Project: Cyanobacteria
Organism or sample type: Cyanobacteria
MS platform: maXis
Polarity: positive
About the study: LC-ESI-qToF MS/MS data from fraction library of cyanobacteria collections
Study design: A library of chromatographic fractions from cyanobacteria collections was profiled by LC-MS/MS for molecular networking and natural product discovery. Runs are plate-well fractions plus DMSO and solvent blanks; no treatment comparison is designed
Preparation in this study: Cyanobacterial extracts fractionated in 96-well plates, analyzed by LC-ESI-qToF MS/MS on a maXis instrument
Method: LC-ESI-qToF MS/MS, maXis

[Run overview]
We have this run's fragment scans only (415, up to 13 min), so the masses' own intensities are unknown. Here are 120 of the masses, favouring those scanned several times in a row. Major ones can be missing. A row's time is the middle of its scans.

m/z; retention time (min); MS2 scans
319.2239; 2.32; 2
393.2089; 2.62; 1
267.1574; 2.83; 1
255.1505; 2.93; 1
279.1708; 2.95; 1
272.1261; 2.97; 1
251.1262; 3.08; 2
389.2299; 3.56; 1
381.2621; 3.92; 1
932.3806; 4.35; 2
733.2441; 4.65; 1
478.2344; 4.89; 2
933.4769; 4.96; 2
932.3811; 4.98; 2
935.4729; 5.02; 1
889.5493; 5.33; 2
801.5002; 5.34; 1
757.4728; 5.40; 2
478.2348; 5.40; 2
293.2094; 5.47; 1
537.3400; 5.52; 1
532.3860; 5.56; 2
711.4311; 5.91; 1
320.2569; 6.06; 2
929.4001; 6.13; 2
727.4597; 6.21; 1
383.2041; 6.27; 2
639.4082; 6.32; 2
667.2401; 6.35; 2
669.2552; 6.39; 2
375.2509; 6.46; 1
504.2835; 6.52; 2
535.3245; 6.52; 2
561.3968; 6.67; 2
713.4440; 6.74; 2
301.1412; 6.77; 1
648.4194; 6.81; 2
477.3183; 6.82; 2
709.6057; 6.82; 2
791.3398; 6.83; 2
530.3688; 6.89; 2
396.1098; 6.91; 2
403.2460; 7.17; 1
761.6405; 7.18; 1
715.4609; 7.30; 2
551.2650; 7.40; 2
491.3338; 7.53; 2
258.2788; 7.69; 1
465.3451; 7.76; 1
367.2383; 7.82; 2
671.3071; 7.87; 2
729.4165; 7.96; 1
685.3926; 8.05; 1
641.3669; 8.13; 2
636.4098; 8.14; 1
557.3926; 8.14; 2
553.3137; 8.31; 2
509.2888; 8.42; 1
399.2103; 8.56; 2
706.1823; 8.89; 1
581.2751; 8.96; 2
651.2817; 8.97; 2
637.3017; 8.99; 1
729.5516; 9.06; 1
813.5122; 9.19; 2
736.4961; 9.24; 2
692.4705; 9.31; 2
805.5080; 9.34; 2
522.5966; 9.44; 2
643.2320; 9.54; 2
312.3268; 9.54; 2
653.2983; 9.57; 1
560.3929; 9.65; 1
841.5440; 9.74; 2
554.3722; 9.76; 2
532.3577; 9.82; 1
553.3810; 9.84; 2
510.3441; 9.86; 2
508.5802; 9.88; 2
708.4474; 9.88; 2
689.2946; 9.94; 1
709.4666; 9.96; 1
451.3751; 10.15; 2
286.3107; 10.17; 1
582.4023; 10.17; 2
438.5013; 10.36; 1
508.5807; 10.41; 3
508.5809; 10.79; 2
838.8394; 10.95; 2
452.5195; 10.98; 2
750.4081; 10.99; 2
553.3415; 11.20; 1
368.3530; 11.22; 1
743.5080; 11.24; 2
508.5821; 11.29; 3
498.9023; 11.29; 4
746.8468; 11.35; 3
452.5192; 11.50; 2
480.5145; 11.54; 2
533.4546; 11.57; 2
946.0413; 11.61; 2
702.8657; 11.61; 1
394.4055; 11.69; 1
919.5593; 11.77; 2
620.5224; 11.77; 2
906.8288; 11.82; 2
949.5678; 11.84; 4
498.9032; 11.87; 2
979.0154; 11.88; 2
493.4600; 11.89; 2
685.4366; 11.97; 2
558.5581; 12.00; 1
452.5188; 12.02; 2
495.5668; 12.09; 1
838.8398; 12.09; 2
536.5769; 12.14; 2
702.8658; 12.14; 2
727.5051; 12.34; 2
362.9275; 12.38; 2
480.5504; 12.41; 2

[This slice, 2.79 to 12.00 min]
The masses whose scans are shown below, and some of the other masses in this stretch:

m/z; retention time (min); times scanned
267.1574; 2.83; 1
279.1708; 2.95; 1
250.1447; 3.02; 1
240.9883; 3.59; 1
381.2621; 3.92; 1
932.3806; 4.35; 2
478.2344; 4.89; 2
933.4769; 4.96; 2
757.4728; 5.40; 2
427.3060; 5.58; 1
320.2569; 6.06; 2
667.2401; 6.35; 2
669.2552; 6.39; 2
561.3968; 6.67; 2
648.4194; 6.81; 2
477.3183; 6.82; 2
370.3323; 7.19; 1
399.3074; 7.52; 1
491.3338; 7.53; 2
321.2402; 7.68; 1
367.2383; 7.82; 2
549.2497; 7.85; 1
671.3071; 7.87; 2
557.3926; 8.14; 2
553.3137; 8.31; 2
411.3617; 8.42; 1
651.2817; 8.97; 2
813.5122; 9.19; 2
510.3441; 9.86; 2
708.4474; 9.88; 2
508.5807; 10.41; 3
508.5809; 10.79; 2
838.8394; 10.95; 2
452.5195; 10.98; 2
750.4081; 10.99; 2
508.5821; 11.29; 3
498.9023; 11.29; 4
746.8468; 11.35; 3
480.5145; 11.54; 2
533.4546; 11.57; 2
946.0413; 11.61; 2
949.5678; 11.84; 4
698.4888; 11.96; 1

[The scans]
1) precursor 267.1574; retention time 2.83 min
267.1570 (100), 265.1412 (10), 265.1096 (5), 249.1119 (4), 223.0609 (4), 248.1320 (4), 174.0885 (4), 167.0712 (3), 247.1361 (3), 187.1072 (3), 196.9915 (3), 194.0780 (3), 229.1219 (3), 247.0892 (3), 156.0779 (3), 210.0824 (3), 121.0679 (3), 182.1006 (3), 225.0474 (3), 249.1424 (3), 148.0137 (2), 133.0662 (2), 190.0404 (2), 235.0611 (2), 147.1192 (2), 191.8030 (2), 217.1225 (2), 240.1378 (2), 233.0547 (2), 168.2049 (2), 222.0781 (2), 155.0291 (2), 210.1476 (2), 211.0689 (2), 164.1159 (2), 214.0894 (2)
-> Best ion formula, uncertain: C15H23O4+. A better scan would help confirm this.

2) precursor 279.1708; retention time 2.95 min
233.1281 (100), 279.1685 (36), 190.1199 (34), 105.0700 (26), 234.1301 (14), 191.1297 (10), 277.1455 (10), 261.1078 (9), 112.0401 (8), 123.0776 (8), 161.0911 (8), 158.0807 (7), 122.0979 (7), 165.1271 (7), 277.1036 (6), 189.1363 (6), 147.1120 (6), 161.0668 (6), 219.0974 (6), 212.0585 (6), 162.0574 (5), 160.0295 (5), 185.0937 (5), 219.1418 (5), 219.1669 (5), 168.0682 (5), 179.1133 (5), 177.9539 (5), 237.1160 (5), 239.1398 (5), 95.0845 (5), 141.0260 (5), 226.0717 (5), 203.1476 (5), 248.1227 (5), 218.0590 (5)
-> Tentatively santacruzamate A, CCOC(=O)NCCCC(=O)NCCc1ccccc1 (C15H22N2O3, [M+H]+). Estimated probability 0.60.
Chance of each structure for C15H22N2O3 [M+H]+:
santacruzamate A, CCOC(=O)NCCCC(=O)NCCc1ccccc1 0.60
not listed 0.40
Assigned peaks:
279.1685 = precursor
239.1398 = C12H19N2O3+ (C3H4 lost)
233.1281 = C13H17N2O2+ (C2H6O lost)
185.0937 = C8H13N2O3+ (C7H10 lost)
165.1271 = C11H17O+
161.0911 = C6H13N2O3+
158.0807 = C7H12NO3+
147.1120 = C6H15N2O2+
123.0776 = C3H11N2O3+
122.0979 = C8H12N+
112.0401 = C5H6NO2+
105.0700 = C8H9+
95.0845 = C7H11+

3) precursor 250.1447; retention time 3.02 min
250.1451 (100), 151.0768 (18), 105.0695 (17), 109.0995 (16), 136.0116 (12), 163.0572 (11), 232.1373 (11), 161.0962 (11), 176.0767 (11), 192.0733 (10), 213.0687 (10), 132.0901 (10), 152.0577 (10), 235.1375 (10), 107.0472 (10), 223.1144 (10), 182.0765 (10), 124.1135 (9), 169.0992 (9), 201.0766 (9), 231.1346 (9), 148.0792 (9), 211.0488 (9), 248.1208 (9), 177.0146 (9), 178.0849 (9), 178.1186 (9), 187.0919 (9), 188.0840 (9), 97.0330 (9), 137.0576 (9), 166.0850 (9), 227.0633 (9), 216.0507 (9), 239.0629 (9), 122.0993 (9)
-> Best ion formula, uncertain: C14H20NO3+.

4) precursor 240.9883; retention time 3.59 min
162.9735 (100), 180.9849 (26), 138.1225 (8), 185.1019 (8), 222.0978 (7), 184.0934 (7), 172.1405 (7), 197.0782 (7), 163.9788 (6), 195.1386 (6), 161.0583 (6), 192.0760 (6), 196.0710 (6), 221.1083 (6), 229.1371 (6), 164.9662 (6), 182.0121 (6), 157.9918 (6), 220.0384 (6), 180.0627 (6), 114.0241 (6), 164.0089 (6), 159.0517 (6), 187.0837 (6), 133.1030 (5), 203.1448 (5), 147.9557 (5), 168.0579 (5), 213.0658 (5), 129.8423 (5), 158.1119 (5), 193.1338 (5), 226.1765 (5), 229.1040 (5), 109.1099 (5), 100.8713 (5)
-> Likely inorganic or metal-containing ion. A better scan would help confirm this. Estimated probability 0.66.

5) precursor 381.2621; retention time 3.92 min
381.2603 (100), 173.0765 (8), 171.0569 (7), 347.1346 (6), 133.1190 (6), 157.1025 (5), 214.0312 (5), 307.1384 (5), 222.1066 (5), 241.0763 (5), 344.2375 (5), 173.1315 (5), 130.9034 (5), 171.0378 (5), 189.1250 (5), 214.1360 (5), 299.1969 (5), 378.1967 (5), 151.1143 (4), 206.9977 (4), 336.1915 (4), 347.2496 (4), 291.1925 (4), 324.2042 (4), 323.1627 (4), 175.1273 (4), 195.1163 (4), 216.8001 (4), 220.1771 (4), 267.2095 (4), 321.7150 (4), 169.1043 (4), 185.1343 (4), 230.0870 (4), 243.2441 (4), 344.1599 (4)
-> Best ion formula, uncertain: C20H38NaO5+. Another ion of the same compound would help confirm this.

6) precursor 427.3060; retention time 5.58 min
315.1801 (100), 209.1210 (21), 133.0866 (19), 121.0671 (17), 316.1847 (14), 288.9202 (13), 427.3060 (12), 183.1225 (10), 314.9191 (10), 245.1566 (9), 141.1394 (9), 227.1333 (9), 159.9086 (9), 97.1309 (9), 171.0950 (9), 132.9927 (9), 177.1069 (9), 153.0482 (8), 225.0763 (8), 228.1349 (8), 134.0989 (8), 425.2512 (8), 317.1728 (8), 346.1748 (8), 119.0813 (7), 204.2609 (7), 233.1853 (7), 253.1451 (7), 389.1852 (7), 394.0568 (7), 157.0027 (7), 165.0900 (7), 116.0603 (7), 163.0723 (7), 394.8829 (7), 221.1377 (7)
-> Tentatively CC(C)(C)CC(C)(C)c1ccc(OCCOCCOCCOCCOCCO)cc1 (C24H42O6, [M+H]+). Estimated probability 0.62. Class: Benzene and substituted derivatives. A better scan would help confirm this.
Chance of each structure for C24H42O6 [M+H]+:
CC(C)(C)CC(C)(C)c1ccc(OCCOCCOCCOCCOCCO)cc1 0.62
not listed 0.38
Assigned peaks:
427.3060 = precursor
315.1801 = C16H27O6+
253.1451 = C14H21O4+
225.0763 = C11H13O5+
165.0900 = C10H13O2+

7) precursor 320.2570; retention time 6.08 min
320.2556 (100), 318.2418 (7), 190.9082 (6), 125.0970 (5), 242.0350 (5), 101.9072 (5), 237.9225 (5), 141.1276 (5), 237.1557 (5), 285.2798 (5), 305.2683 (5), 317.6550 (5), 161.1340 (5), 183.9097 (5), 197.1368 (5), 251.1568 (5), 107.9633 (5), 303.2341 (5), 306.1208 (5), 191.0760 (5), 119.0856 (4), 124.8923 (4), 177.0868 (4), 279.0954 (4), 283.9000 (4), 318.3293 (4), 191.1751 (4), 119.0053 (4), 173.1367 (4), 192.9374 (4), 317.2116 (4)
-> Best ion formula, uncertain: C20H34NO2+.

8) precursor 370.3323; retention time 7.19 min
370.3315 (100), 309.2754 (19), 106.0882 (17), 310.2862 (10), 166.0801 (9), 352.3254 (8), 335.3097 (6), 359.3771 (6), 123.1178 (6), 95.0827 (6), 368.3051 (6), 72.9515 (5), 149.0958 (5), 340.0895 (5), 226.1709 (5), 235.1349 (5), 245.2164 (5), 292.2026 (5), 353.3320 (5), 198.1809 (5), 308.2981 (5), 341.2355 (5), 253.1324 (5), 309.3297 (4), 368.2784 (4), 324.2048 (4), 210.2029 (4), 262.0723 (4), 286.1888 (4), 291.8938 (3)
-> Best ion formula, uncertain: C22H44NO3+.

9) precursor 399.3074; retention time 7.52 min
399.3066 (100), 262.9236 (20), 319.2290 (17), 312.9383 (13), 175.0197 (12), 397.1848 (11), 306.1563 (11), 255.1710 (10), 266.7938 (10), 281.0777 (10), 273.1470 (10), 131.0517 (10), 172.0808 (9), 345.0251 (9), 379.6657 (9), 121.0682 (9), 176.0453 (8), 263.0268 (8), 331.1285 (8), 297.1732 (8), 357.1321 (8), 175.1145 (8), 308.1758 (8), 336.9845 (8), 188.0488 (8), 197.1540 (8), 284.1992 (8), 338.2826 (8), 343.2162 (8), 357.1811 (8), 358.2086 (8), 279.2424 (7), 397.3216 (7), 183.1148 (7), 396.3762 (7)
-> Best ion formula, uncertain: C21H44NaO5+. Another ion of the same compound would help confirm this. Much of the strong signal is not assigned to this ion.

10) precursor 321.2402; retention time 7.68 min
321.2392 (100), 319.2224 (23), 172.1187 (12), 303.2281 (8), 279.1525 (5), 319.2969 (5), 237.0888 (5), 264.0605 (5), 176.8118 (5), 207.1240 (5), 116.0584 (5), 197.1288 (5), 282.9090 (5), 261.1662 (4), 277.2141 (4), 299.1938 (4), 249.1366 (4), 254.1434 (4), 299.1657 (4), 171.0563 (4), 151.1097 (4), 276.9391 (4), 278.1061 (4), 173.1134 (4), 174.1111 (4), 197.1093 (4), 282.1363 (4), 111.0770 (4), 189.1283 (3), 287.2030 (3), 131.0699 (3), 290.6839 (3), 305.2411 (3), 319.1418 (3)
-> Best ion formula, uncertain: C20H33O3+. A better scan would help confirm this.

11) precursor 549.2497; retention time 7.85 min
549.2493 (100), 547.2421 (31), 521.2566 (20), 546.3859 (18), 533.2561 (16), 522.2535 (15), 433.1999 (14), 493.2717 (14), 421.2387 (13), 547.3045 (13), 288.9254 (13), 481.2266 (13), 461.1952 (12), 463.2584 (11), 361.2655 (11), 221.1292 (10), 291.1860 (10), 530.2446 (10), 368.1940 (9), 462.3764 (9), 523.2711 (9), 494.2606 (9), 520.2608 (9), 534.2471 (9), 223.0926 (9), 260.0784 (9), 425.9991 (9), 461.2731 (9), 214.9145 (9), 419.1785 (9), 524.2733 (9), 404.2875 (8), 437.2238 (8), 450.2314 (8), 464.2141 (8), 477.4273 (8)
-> Best ion formula, uncertain: C33H33N4O4+. Another ion of the same compound would help confirm this.

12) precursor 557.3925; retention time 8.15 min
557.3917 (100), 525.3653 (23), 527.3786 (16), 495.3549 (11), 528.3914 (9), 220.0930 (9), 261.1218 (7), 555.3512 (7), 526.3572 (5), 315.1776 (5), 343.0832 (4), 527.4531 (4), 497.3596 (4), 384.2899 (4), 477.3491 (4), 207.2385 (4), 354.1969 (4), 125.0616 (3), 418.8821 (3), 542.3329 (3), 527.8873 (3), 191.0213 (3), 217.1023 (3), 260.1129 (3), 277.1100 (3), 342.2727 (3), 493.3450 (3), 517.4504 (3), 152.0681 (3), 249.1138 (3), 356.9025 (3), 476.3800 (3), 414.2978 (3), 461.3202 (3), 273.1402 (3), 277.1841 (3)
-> Ion C31H54N2NaO5+, likely [M+Na]+ of C31H54N2O5; structure open. A better scan would help confirm this. Estimated probability 0.72.
Chance of each structure for C31H54N2O5 [M+Na]+:
CCCCCCCCCC(C)=CC(CC=CCCC(=O)N(C)C(COC)C(=O)N1CCCC1C(C)=O)OC 0.22
not listed 0.78
Assigned peaks:
557.3917 = precursor
527.3786 = C30H52N2NaO4+ (CH2O lost)
525.3653 = C30H50N2NaO4+ (CH4O lost)
497.3596 = C30H50NaO4+ (CH4N2O lost)
461.3202 = C26H46NaO5+ (C5H8N2 lost)
342.2727 = C21H37NNaO+
249.1138 = C14H17O4+
220.0930 = C10H15NNaO3+
152.0681 = C6H11NNaO2+

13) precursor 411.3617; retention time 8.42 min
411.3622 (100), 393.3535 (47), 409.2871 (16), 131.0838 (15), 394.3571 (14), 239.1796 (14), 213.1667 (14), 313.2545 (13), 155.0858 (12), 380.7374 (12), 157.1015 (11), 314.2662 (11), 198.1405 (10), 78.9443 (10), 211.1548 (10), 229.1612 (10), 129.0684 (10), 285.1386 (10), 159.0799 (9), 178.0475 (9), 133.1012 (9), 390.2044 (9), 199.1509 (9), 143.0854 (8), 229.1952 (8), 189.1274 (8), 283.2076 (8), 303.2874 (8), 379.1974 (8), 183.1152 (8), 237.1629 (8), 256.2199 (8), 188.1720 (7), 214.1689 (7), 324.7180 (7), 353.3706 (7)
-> Best ion formula, uncertain: C29H47O+. A better scan would help confirm this.

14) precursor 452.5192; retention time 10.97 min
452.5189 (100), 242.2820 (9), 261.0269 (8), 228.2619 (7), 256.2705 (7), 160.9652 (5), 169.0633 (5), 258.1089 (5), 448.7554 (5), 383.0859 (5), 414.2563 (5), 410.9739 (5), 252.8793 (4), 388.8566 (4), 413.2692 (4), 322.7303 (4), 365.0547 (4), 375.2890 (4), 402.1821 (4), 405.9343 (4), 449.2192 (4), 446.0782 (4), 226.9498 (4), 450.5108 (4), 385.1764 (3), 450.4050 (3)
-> Best ion formula, uncertain: C31H66N+.

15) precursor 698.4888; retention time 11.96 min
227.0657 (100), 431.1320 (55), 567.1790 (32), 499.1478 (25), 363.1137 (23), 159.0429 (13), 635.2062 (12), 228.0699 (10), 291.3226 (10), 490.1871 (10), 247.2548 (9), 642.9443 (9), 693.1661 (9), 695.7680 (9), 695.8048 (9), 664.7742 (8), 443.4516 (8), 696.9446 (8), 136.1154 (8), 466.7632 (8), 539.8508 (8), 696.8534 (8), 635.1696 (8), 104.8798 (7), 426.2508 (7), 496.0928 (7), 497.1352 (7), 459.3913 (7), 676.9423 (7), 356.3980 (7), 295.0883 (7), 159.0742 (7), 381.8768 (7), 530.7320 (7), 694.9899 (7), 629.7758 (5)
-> Best ion formula, uncertain: C42H69NO5P+. Another ion of the same compound would help confirm this. Much of the strong signal is not assigned to this ion.

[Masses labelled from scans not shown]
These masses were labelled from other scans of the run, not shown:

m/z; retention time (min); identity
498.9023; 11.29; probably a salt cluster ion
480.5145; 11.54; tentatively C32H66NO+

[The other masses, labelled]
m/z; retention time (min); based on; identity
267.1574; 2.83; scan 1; tentatively C15H23O4+
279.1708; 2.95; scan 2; tentatively santacruzamate A, C15H22N2O3 [M+H]+
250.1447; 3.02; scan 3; tentatively C14H20NO3+
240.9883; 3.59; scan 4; probably an inorganic or metal-containing ion
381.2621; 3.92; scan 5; tentatively C20H38NaO5+
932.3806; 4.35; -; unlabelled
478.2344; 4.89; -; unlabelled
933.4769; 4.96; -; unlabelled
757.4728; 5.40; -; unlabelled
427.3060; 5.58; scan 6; tentatively CC(C)(C)CC(C)(C)c1ccc(OCCOCCOCCOCCOCCO)cc1, C24H42O6 [M+H]+, usually a lab contaminant
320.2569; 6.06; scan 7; tentatively C20H34NO2+
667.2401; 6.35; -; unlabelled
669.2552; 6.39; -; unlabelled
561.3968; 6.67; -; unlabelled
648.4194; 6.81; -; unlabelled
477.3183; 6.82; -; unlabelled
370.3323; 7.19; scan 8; tentatively C22H44NO3+
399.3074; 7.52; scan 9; tentatively C21H44NaO5+ (the spectrum may be mixed)
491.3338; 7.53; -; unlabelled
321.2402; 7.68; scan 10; tentatively C20H33O3+
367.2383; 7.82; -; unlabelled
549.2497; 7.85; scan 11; tentatively C33H33N4O4+
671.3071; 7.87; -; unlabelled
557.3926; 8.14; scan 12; probably C31H54N2O5 [M+Na]+
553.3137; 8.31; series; likely an ethoxylated polymer, one of a series 44.026 Da apart in neutral mass
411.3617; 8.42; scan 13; tentatively C29H47O+
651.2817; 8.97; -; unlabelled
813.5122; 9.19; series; likely an ethoxylated polymer, one of a series 44.026 Da apart in neutral mass
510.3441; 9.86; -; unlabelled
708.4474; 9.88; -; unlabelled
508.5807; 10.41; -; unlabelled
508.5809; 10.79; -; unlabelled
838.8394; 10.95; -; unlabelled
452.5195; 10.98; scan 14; tentatively C31H66N+
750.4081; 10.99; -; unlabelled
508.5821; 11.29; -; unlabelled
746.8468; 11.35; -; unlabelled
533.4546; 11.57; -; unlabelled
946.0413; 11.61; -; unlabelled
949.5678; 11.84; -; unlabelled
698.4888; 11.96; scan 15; tentatively C42H69NO5P+ (the spectrum may be mixed)